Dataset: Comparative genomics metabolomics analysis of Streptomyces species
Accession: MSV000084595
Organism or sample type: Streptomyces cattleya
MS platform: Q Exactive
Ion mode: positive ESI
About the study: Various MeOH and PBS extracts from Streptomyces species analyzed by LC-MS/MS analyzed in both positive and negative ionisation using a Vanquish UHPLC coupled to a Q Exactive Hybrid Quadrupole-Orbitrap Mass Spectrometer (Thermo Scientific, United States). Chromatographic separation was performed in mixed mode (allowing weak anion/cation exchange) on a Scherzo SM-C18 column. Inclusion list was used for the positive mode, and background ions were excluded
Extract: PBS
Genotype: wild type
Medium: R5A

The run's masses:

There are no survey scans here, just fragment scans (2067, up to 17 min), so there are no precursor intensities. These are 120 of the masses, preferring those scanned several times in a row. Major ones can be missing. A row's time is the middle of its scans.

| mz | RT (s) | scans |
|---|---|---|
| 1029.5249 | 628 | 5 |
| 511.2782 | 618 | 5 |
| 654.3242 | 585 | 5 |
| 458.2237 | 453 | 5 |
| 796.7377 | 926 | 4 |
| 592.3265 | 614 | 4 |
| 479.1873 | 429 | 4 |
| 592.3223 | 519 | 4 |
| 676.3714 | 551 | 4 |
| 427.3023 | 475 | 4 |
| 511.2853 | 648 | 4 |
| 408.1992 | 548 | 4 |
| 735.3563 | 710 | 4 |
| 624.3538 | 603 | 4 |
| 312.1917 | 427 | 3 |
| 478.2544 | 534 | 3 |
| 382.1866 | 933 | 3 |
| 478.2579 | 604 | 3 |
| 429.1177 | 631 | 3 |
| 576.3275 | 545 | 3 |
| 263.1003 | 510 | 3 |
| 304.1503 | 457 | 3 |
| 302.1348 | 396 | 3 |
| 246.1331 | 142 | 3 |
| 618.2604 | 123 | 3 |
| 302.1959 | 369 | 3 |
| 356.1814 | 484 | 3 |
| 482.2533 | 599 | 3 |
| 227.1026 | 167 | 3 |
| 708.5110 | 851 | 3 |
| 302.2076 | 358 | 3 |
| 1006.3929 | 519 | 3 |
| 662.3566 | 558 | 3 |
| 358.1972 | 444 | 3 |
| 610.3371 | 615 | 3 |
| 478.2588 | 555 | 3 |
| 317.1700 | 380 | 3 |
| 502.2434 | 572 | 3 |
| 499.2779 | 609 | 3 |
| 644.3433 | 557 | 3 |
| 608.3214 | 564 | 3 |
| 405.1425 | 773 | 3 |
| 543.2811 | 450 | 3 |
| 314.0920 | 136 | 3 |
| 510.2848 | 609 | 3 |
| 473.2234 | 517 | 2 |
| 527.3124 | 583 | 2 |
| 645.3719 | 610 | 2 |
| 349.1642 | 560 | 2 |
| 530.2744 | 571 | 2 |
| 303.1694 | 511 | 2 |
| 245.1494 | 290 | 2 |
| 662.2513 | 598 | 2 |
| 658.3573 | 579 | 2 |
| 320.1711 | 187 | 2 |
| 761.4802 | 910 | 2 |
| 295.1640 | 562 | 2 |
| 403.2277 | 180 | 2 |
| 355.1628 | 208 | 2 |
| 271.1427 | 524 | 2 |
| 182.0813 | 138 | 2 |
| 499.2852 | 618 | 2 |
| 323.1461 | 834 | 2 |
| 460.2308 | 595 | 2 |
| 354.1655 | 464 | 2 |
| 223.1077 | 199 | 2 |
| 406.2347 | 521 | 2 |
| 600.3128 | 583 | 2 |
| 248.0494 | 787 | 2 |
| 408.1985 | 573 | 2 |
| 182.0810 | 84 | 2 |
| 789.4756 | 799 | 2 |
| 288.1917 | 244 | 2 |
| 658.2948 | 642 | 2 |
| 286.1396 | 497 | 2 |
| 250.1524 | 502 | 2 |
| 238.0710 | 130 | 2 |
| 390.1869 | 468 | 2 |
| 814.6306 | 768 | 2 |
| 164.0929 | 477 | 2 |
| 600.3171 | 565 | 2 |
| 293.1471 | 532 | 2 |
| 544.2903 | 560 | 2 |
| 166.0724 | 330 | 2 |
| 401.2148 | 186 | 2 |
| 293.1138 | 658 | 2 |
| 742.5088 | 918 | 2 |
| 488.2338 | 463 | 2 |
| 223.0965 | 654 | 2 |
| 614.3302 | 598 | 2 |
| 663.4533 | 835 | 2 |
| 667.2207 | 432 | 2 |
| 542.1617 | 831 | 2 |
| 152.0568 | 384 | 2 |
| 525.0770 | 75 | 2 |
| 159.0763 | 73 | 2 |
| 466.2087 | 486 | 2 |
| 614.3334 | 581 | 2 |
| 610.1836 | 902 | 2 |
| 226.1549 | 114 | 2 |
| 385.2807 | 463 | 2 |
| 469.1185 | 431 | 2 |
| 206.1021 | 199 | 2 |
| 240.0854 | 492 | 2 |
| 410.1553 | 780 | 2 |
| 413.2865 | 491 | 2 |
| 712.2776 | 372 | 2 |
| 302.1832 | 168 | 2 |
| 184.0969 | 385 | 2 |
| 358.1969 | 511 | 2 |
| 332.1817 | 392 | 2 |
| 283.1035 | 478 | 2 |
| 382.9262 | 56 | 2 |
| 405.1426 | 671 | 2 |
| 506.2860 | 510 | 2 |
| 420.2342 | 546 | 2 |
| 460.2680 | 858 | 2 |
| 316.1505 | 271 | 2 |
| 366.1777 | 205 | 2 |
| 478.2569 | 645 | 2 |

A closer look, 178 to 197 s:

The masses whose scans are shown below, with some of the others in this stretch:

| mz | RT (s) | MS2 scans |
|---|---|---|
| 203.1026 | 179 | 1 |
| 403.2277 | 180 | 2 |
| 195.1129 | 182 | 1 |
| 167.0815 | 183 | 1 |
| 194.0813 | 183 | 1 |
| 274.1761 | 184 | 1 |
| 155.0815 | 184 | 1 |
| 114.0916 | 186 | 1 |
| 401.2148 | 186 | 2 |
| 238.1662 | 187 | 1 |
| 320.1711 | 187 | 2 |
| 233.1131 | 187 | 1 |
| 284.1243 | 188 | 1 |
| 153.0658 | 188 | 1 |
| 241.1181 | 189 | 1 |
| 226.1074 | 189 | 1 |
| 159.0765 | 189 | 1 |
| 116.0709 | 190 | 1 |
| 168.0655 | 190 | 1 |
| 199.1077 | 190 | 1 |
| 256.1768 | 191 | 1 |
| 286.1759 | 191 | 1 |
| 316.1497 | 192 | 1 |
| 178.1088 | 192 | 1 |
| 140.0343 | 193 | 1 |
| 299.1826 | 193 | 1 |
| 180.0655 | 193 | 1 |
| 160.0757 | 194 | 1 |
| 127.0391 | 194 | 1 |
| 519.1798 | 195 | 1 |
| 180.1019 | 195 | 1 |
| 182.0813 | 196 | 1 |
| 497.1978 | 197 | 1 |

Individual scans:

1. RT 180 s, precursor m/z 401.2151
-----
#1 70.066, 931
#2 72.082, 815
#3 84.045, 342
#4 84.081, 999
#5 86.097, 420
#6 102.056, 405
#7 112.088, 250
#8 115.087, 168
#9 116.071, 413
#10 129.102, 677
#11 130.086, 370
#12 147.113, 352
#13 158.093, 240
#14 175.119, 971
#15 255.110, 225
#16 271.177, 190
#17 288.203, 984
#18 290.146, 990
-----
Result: Fragments with one fitting formula: 158.093 C6H12N3O2+, 147.113 C6H15N2O2+, 130.086 C6H12NO2+, 129.102 C6H13N2O+, 116.071 C5H10NO2+, 115.087 C5H11N2O+, 112.088 C5H10N3+, 102.056 C4H8NO2+, 84.081 C5H10N+, 84.045 C4H6NO+. Possible markers: 84.081 (lysine or pipecolate immonium), 84.045 (glutamate or glutamine fragment).

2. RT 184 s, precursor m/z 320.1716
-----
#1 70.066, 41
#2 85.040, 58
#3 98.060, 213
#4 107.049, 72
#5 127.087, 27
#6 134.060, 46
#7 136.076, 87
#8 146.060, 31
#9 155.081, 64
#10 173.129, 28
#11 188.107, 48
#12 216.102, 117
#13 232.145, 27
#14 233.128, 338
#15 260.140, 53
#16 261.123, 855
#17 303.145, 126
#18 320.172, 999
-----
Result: [M+H]+ of C15H21N5O3; probably N=C(N)NCCCC1NC(=O)C(Cc2ccc(O)cc2)NC1=O or a near isomer. Likely class: Carboxylic acids and derivatives.
Peak assignments: 70.066 C4H8N+; 85.040 C3H5N2O+; 98.060 C5H8NO+; 107.049 C7H7O+; 134.060 C8H8NO+ (C7H14N4O2 lost); 136.076 C8H10NO+ (C7H12N4O2 lost); 155.081 C7H11N2O2+ (C8H11N3O lost); 188.107 C12H14NO+ (C3H8N4O2 lost); 216.102 C13H14NO2+ (C2H8N4O lost); 233.128 C13H17N2O2+ (C2H5N3O lost); 260.140 C14H18N3O2+ (CH4N2O lost); 261.123 C14H17N2O3+ (CH5N3 lost); 303.145 C15H19N4O3+ (NH3 lost); 320.172 precursor

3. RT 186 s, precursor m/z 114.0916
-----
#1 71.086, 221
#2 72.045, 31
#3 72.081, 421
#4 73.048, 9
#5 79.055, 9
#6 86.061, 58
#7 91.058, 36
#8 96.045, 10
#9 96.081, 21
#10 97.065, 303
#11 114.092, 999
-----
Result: The ion is C6H12NO+.
Peak assignments: 71.086 C5H11+ (HNCO lost); 72.045 C3H6NO+ (C3H6 lost); 72.081 C4H10N+ (C2H2O lost); 86.061 C4H8NO+ (C2H4 lost); 96.081 C6H10N+ (H2O lost); 97.065 C6H9O+ (NH3 lost); 114.092 precursor

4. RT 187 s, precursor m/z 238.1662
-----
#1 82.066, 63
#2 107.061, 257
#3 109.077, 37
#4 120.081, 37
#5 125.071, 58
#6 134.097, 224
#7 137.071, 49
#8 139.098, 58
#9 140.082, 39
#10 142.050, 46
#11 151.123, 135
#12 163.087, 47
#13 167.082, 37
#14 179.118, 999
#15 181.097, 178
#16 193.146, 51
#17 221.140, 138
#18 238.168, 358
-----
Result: Ion C11H20N5O+, likely [M+H]+ of C11H19N5O; structure open.
Peak assignments: 82.066 C5H8N+ (C6H12N4O lost); 107.061 C6H7N2+ (C5H13N3O lost); 125.071 C6H9N2O+ (C5H11N3 lost); 134.097 C9H12N+ (C2H8N4O lost); 137.071 C7H9N2O+ (C4H11N3 lost); 139.098 C6H11N4+ (C5H9NO lost); 151.123 C9H15N2+ (C2H5N3O lost); 163.087 C9H11N2O+ (C2H9N3 lost); 179.118 C10H15N2O+ (CH5N3 lost); 238.168 precursor

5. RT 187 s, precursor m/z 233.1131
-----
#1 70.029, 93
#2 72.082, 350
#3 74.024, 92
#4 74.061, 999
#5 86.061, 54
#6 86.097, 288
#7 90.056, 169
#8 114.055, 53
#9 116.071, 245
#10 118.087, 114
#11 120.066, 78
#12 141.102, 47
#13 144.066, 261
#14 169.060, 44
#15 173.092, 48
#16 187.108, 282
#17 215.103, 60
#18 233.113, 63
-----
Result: Ion C9H17N2O5+, likely [M+H]+ of C9H16N2O5; structure open.
Peak assignments: 70.029 C3H4NO+ (C6H13NO4 lost); 72.082 C4H10N+ (C5H7NO5 lost); 74.024 C2H4NO2+ (C7H13NO3 lost); 74.061 C3H8NO+ (C6H9NO4 lost); 86.061 C4H8NO+ (C5H9NO4 lost); 86.097 C5H12N+ (C4H5NO5 lost); 90.056 C3H8NO2+ (C6H9NO3 lost); 114.055 C5H8NO2+ (C4H9NO3 lost); 116.071 C5H10NO2+ (C4H7NO3 lost); 118.087 C5H12NO2+ (C4H5NO3 lost); 120.066 C4H10NO3+ (C5H7NO2 lost); 141.102 C7H13N2O+ (C2H4O4 lost); 144.066 C6H10NO3+ (C3H7NO2 lost); 169.060 C7H9N2O3+; 173.092 C7H13N2O3+ (C2H4O2 lost); 187.108 C8H15N2O3+ (CH2O2 lost); 215.103 C9H15N2O4+ (H2O lost); 233.113 precursor

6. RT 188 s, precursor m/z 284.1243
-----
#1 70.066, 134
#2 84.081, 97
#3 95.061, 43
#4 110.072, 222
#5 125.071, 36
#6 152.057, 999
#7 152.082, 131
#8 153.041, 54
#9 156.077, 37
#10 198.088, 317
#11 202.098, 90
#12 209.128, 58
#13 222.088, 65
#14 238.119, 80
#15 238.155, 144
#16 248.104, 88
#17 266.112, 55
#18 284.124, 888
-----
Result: Ion C12H18N3O5+, likely [M+H]+ of C12H17N3O5; structure open.

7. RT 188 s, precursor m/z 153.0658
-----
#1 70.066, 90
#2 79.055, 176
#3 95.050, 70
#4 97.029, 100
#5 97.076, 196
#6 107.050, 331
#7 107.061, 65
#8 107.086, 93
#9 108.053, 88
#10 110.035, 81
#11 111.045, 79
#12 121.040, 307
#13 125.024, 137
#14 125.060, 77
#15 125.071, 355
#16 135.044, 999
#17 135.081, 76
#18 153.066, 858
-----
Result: Ion C7H9N2O2+, likely [M+H]+ of C7H8N2O2; structure open.

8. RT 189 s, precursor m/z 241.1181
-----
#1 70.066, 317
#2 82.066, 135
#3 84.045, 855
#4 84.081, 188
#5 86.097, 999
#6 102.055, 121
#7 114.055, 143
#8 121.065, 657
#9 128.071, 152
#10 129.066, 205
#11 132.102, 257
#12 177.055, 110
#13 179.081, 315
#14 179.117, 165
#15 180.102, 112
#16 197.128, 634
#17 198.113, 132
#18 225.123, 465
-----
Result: Ion formula probably C11H17N2O4+.
Peak assignments: 70.066 C4H8N+ (C7H9NO4 lost); 82.066 C5H8N+ (C6H9NO4 lost); 84.045 C4H6NO+ (C7H11NO3 lost); 84.081 C5H10N+ (C6H7NO4 lost); 86.097 C5H12N+ (C6H5NO4 lost); 102.055 C4H8NO2+ (C7H9NO2 lost); 114.055 C5H8NO2+ (C6H9NO2 lost); 121.065 C8H9O+ (C3H8N2O3 lost); 128.071 C6H10NO2+ (C5H7NO2 lost); 129.066 C5H9N2O2+ (C6H8O2 lost); 132.102 C6H14NO2+ (C5H3NO2 lost); 177.055 C10H9O3+; 179.081 C9H11N2O2+ (C2H6O2 lost); 179.117 C10H15N2O+ (CH2O3 lost); 180.102 C10H14NO2+ (CH3NO2 lost); 197.128 C10H17N2O2+ (CO2 lost); 198.113 C10H16NO3+ (HNCO lost)

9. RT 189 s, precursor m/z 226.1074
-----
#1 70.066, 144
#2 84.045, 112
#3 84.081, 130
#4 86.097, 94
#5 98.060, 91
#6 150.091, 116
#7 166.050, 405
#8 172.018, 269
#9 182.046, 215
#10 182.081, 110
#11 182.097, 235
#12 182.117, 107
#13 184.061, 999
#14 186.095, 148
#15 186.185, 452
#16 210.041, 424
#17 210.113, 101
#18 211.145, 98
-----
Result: Ion C11H16NO4+, likely [M+H]+ of C11H15NO4; structure open.
Peak assignments: 70.066 C4H8N+ (C7H8O4 lost); 84.045 C4H6NO+ (C7H10O3 lost); 84.081 C5H10N+ (C6H6O4 lost); 86.097 C5H12N+ (C6H4O4 lost); 98.060 C5H8NO+ (C6H8O3 lost); 150.091 C9H12NO+ (C2H4O3 lost); 166.050 C8H8NO3+ (C3H8O lost); 182.046 C8H8NO4+ (C3H8 lost); 182.081 C9H12NO3+ (C2H4O lost); 182.117 C10H16NO2+ (CO2 lost); 184.061 C8H10NO4+ (C3H6 lost)

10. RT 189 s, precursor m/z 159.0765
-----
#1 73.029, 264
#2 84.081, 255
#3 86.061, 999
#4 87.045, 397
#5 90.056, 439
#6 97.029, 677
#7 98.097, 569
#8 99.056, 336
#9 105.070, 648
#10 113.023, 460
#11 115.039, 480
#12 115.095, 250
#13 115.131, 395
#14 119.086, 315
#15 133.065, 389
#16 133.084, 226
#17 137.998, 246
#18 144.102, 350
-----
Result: Ion C6H11N2O3+, likely [M+H]+ of C6H10N2O3; structure open.
Peak assignments: 73.029 C3H5O2+ (C3H6N2O lost); 84.081 C5H10N+ (CHNO3 lost); 86.061 C4H8NO+ (C2H3NO2 lost); 87.045 C4H7O2+ (C2H4N2O lost); 90.056 C3H8NO2+ (C3H3NO lost); 97.029 C5H5O2+ (CH6N2O lost); 99.056 C4H7N2O+ (C2H4O2 lost); 113.023 C5H5O3+ (CH6N2 lost); 115.039 C5H7O3+ (CH4N2 lost)

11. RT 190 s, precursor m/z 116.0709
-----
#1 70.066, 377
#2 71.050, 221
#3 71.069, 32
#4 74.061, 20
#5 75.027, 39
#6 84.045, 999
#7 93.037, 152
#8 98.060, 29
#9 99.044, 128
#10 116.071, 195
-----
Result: The ion is C5H10NO2+.
Peak assignments: 70.066 C4H8N+ (CH2O2 lost); 71.050 C4H7O+ (CH3NO lost); 84.045 C4H6NO+ (CH4O lost); 99.044 C5H7O2+ (NH3 lost); 116.071 precursor

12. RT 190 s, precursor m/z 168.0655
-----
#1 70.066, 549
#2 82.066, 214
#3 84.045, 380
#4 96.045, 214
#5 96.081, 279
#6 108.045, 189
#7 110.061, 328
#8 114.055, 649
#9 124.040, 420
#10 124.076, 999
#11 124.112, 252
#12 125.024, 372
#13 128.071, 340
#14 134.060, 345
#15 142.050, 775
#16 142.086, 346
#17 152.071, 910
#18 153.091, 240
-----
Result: The ion is C8H10NO3+.
Peak assignments: 70.066 C4H8N+ (C4H2O3 lost); 82.066 C5H8N+ (C3H2O3 lost); 84.045 C4H6NO+ (C4H4O2 lost); 96.045 C5H6NO+ (C3H4O2 lost); 96.081 C6H10N+ (C2O3 lost); 108.045 C6H6NO+ (C2H4O2 lost); 110.061 C6H8NO+ (C2H2O2 lost); 114.055 C5H8NO2+ (C3H2O lost); 124.040 C6H6NO2+ (C2H4O lost); 124.076 C7H10NO+ (CO2 lost); 125.024 C6H5O3+ (C2H5N lost); 142.050 C6H8NO3+ (C2H2 lost)

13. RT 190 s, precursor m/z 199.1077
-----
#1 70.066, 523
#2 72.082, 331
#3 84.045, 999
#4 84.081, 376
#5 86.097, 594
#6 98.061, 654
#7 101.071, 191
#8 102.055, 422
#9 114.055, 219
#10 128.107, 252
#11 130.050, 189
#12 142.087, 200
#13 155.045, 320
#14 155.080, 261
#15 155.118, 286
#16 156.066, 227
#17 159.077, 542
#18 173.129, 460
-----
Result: The ion is C9H15N2O3+.
Peak assignments: 70.066 C4H8N+ (C5H7NO3 lost); 72.082 C4H10N+ (C5H5NO3 lost); 84.045 C4H6NO+ (C5H9NO2 lost); 84.081 C5H10N+ (C4H5NO3 lost); 86.097 C5H12N+ (C4H3NO3 lost); 98.061 C5H8NO+ (C4H7NO2 lost); 101.071 C4H9N2O+ (C5H6O2 lost); 102.055 C4H8NO2+ (C5H7NO lost); 114.055 C5H8NO2+ (C4H7NO lost); 128.107 C7H14NO+ (C2HNO2 lost); 130.050 C5H8NO3+ (C4H7N lost); 142.087 C7H12NO2+ (C2H3NO lost); 155.045 C6H7N2O3+ (C3H8 lost); 155.118 C8H15N2O+ (CO2 lost); 156.066 C7H10NO3+ (C2H5N lost); 159.077 C6H11N2O3+ (C3H4 lost)

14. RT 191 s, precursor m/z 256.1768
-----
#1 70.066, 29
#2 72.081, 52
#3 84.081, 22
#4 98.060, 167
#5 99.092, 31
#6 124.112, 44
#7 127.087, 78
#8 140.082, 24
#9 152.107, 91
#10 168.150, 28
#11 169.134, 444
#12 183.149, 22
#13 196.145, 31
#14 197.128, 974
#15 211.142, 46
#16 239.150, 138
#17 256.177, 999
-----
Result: Ion C11H22N5O2+, likely [M+H]+ of C11H21N5O2; structure open. Likely class: Carboxylic acids and derivatives.
Ranked candidates for C11H21N5O2 [M+H]+: CC(C)C1NC(=O)C(CCCNC(=N)N)NC1=O (in silico) 0.20; other 0.80
Peak assignments: 72.081 C4H10N+ (C7H12N4O2 lost); 98.060 C5H8NO+ (C6H14N4O lost); 124.112 C8H14N+ (C3H8N4O2 lost); 127.087 C6H11N2O+ (C5H11N3O lost); 152.107 C9H14NO+ (C2H8N4O lost); 169.134 C9H17N2O+ (C2H5N3O lost); 197.128 C10H17N2O2+ (CH5N3 lost); 239.150 C11H19N4O2+ (NH3 lost); 256.177 precursor

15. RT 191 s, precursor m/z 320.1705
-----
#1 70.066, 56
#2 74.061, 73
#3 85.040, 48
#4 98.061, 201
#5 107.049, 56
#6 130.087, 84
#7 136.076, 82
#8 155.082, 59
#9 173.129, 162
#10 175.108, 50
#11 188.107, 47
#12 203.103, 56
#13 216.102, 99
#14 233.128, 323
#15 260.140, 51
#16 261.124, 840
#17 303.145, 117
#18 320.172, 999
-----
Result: Tentatively N=C(N)NCCCC1NC(=O)C(Cc2ccc(O)cc2)NC1=O or a related isomer (C15H21N5O3, [M+H]+).
Peak assignments: 70.066 C4H8N+; 74.061 C3H8NO+; 85.040 C3H5N2O+; 98.061 C5H8NO+; 107.049 C7H7O+; 130.087 C6H12NO2+ (C9H10N4O lost); 136.076 C8H10NO+ (C7H12N4O2 lost); 155.082 C7H11N2O2+ (C8H11N3O lost); 173.129 C8H17N2O2+ (C7H5N3O lost); 175.108 C7H15N2O3+ (C8H7N3 lost); 188.107 C12H14NO+ (C3H8N4O2 lost); 216.102 C13H14NO2+ (C2H8N4O lost); 233.128 C13H17N2O2+ (C2H5N3O lost); 260.140 C14H18N3O2+ (CH4N2O lost); 261.124 C14H17N2O3+ (CH5N3 lost); 303.145 C15H19N4O3+ (NH3 lost); 320.172 precursor

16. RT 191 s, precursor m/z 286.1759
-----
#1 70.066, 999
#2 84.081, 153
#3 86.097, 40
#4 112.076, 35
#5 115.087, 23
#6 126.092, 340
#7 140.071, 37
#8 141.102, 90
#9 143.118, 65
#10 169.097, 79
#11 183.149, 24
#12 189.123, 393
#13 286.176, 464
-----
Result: Ion C13H24N3O4+, likely [M+H]+ of C13H23N3O4; structure open. Likely class: Carboxylic acids and derivatives. A better scan would help confirm this.
Ranked candidates for C13H23N3O4 [M+H]+: CC(=O)NCCCCC(NC(=O)C1CCCN1)C(=O)O (in silico) 0.15; other 0.85
Peak assignments: 70.066 C4H8N+; 84.081 C5H10N+; 86.097 C5H12N+; 126.092 C7H12NO+ (C6H12N2O3 lost); 141.102 C7H13N2O+ (C6H11NO3 lost); 143.118 C7H15N2O+ (C6H9NO3 lost); 169.097 C8H13N2O2+ (C5H11NO2 lost); 189.123 C8H17N2O3+ (C5H7NO lost); 286.176 precursor

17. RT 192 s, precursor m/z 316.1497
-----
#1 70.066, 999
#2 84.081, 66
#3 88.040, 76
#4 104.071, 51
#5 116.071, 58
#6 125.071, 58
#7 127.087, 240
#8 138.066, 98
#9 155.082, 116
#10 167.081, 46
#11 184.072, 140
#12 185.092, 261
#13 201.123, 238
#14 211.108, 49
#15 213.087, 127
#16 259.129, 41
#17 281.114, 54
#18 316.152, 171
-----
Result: Ion C13H22N3O6+, likely [M+H]+ of C13H21N3O6; structure open.
Peak assignments: 70.066 C4H8N+; 84.081 C5H10N+; 88.040 C3H6NO2+; 104.071 C4H10NO2+; 116.071 C5H10NO2+; 125.071 C6H9N2O+ (C7H13NO5 lost); 127.087 C6H11N2O+ (C7H11NO5 lost); 138.066 C6H8N3O+ (C7H14O5 lost); 155.082 C7H11N2O2+ (C6H11NO4 lost); 184.072 C7H10N3O3+ (C6H12O3 lost); 185.092 C8H13N2O3+ (C5H9NO3 lost); 201.123 C9H17N2O3+ (C4H5NO3 lost); 211.108 C10H15N2O3+ (C3H7NO3 lost); 213.087 C9H13N2O4+ (C4H9NO2 lost); 259.129 C11H19N2O5+ (C2H3NO lost); 281.114 C13H17N2O5+ (H2O + NH3 lost); 316.152 precursor

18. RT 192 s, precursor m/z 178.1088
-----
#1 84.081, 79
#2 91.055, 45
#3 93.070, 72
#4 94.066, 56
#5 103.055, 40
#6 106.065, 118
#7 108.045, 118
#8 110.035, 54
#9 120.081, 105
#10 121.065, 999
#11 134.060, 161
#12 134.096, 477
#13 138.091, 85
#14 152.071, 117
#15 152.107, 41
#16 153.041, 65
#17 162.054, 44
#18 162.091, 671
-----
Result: Fragments with one fitting formula: 138.091 C8H12NO+, 134.096 C9H12N+, 121.065 C8H9O+, 120.081 C8H10N+, 108.045 C6H6NO+, 106.065 C7H8N+, 84.081 C5H10N+.

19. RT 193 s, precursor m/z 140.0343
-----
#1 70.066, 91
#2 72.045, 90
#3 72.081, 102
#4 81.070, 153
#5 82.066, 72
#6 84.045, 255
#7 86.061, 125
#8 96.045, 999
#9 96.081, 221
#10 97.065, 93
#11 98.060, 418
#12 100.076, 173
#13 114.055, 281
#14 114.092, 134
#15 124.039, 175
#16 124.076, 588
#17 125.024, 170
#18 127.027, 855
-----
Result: Ion formula probably C6H6NO3+. A better scan would help confirm this.

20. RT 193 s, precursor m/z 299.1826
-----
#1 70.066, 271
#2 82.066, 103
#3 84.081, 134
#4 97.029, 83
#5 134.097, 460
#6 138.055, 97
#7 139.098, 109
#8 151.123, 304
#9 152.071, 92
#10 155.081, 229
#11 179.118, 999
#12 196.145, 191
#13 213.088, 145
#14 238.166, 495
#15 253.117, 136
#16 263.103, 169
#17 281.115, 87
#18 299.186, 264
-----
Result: Fragments with one fitting formula: 151.123 C9H15N2+, 139.098 C6H11N4+, 134.097 C9H12N+, 97.029 C5H5O2+, 84.081 C5H10N+, 82.066 C5H8N+, 70.066 C4H8N+. Possible markers: 70.066 (proline immonium). Formula candidates: C12H23N6O3+, score 0.21.

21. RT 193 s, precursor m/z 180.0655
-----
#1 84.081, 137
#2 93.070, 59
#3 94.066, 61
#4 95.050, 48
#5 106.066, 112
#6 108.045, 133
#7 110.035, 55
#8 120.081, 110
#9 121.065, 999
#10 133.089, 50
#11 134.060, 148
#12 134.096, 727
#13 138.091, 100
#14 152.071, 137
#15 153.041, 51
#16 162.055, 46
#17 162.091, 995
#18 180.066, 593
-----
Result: Ion formula probably C9H10NO3+. A better scan would help confirm this.

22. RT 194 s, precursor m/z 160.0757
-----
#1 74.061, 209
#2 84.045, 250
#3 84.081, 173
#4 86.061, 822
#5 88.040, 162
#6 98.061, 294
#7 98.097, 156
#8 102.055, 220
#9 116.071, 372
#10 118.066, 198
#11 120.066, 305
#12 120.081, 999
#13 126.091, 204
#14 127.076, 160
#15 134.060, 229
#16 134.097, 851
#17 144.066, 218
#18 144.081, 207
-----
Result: Ion formula probably C10H10NO+.

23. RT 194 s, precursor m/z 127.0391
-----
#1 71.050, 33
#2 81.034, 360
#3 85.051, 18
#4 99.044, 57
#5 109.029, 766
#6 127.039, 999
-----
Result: The ion is C6H7O3+.
Peak assignments: 71.050 C4H7O+ (C2O2 lost); 81.034 C5H5O+ (CH2O2 lost); 99.044 C5H7O2+ (CO lost); 109.029 C6H5O2+ (H2O lost); 127.039 precursor

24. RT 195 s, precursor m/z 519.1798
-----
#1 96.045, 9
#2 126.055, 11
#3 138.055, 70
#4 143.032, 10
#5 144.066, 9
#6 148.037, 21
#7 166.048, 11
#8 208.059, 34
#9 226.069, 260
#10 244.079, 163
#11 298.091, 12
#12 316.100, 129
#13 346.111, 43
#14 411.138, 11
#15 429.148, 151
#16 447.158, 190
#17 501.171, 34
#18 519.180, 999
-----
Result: Likely (NAG)(NAM)-None, CC(=O)NC1C(OC2C(CO)OC(O)C(NC(C)=O)C2OC(C)C(=O)O)OC(CO)C(O)C1O (C19H32N2O13, [M+Na]+). Likely class: Organooxygen compounds.
Ranked candidates for C19H32N2O13 [M+Na]+: (NAG)(NAM)-None, CC(=O)NC1C(OC2C(CO)OC(O)C(NC(C)=O)C2OC(C)C(=O)O)OC(CO)C(O)C1O 0.75; CC(=O)NC(C=O)C(OC(C)C(=O)O)C(OC1OC(CO)C(O)C(O)C1NC(C)=O)C(O)CO 0.10; beta-MurNAc-(1->4)-GlcpNAc, CC(=O)NC1C(O)OC(CO)C(OC2OC(CO)C(O)C(OC(C)C(=O)O)C2NC(C)=O)C1O 0.03; other 0.12
Peak assignments: 126.055 C6H8NO2+; 138.055 C7H8NO2+; 148.037 C6H7NNaO2+; 166.048 C6H9NNaO3+; 208.059 C8H11NNaO4+; 226.069 C8H13NNaO5+; 244.079 C8H15NNaO6+; 298.091 C11H17NNaO7+; 316.100 C11H19NNaO8+; 346.111 C12H21NNaO9+ (C7H11NO4 lost); 411.138 C16H24N2NaO9+ (C3H8O4 lost); 429.148 C16H26N2NaO10+ (C3H6O3 lost); 447.158 C16H28N2NaO11+ (C3H4O2 lost); 501.171 C19H30N2NaO12+ (H2O lost); 519.180 precursor

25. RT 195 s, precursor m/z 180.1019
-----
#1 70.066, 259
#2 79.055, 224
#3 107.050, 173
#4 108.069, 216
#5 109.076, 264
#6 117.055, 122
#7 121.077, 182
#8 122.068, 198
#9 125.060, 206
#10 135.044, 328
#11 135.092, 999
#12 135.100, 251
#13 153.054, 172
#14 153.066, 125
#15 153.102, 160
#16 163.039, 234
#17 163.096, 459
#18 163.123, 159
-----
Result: Ion formula probably C10H14NO2+. Much of the strong signal is not assigned to this ion.

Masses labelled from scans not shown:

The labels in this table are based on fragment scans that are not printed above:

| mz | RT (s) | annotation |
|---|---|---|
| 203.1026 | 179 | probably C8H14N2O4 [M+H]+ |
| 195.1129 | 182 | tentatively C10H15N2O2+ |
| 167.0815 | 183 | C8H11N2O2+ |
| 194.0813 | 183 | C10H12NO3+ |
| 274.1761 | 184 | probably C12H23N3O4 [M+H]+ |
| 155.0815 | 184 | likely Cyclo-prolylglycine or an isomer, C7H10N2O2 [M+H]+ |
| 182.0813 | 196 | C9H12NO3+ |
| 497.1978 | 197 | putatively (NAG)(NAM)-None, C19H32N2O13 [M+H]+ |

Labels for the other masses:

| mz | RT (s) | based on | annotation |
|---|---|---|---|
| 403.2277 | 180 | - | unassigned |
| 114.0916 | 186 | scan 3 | C6H12NO+ |
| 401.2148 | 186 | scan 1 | unassigned |
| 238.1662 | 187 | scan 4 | probably C11H19N5O [M+H]+ |
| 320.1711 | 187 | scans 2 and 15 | likely N=C(N)NCCCC1NC(=O)C(Cc2ccc(O)cc2)NC1=O or an isomer, C15H21N5O3 [M+H]+ |
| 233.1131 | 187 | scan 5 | probably C9H16N2O5 [M+H]+ |
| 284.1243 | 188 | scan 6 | probably C12H17N3O5 [M+H]+ |
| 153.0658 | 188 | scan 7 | probably C7H8N2O2 [M+H]+ |
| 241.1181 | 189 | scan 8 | tentatively C11H17N2O4+ |
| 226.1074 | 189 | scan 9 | probably C11H15NO4 [M+H]+ |
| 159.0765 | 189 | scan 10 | probably C6H10N2O3 [M+H]+ |
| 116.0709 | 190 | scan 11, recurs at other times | C5H10NO2+ (perhaps background, or a peak's tail) |
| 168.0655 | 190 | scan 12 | C8H10NO3+ |
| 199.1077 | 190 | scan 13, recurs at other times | C9H15N2O3+ (perhaps background, or a peak's tail) |
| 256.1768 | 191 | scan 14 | probably C11H21N5O2 [M+H]+ |
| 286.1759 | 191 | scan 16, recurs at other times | probably C13H23N3O4 [M+H]+ (perhaps background, or a peak's tail) |
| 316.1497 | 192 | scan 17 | probably C13H21N3O6 [M+H]+ |
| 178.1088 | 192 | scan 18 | unassigned |
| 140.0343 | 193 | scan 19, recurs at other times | tentatively C6H6NO3+ (perhaps background, or a peak's tail) |
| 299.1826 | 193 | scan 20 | unassigned |
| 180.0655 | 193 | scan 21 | tentatively C9H10NO3+ |
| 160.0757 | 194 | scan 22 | tentatively C10H10NO+ |
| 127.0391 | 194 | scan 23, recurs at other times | C6H7O3+ (perhaps background, or a peak's tail) |
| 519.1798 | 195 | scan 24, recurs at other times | likely (NAG)(NAM)-None, C19H32N2O13 [M+Na]+ (perhaps background, or a peak's tail) |
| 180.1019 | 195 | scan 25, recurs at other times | tentatively C10H14NO2+ (the spectrum may be mixed) (perhaps background, or a peak's tail) |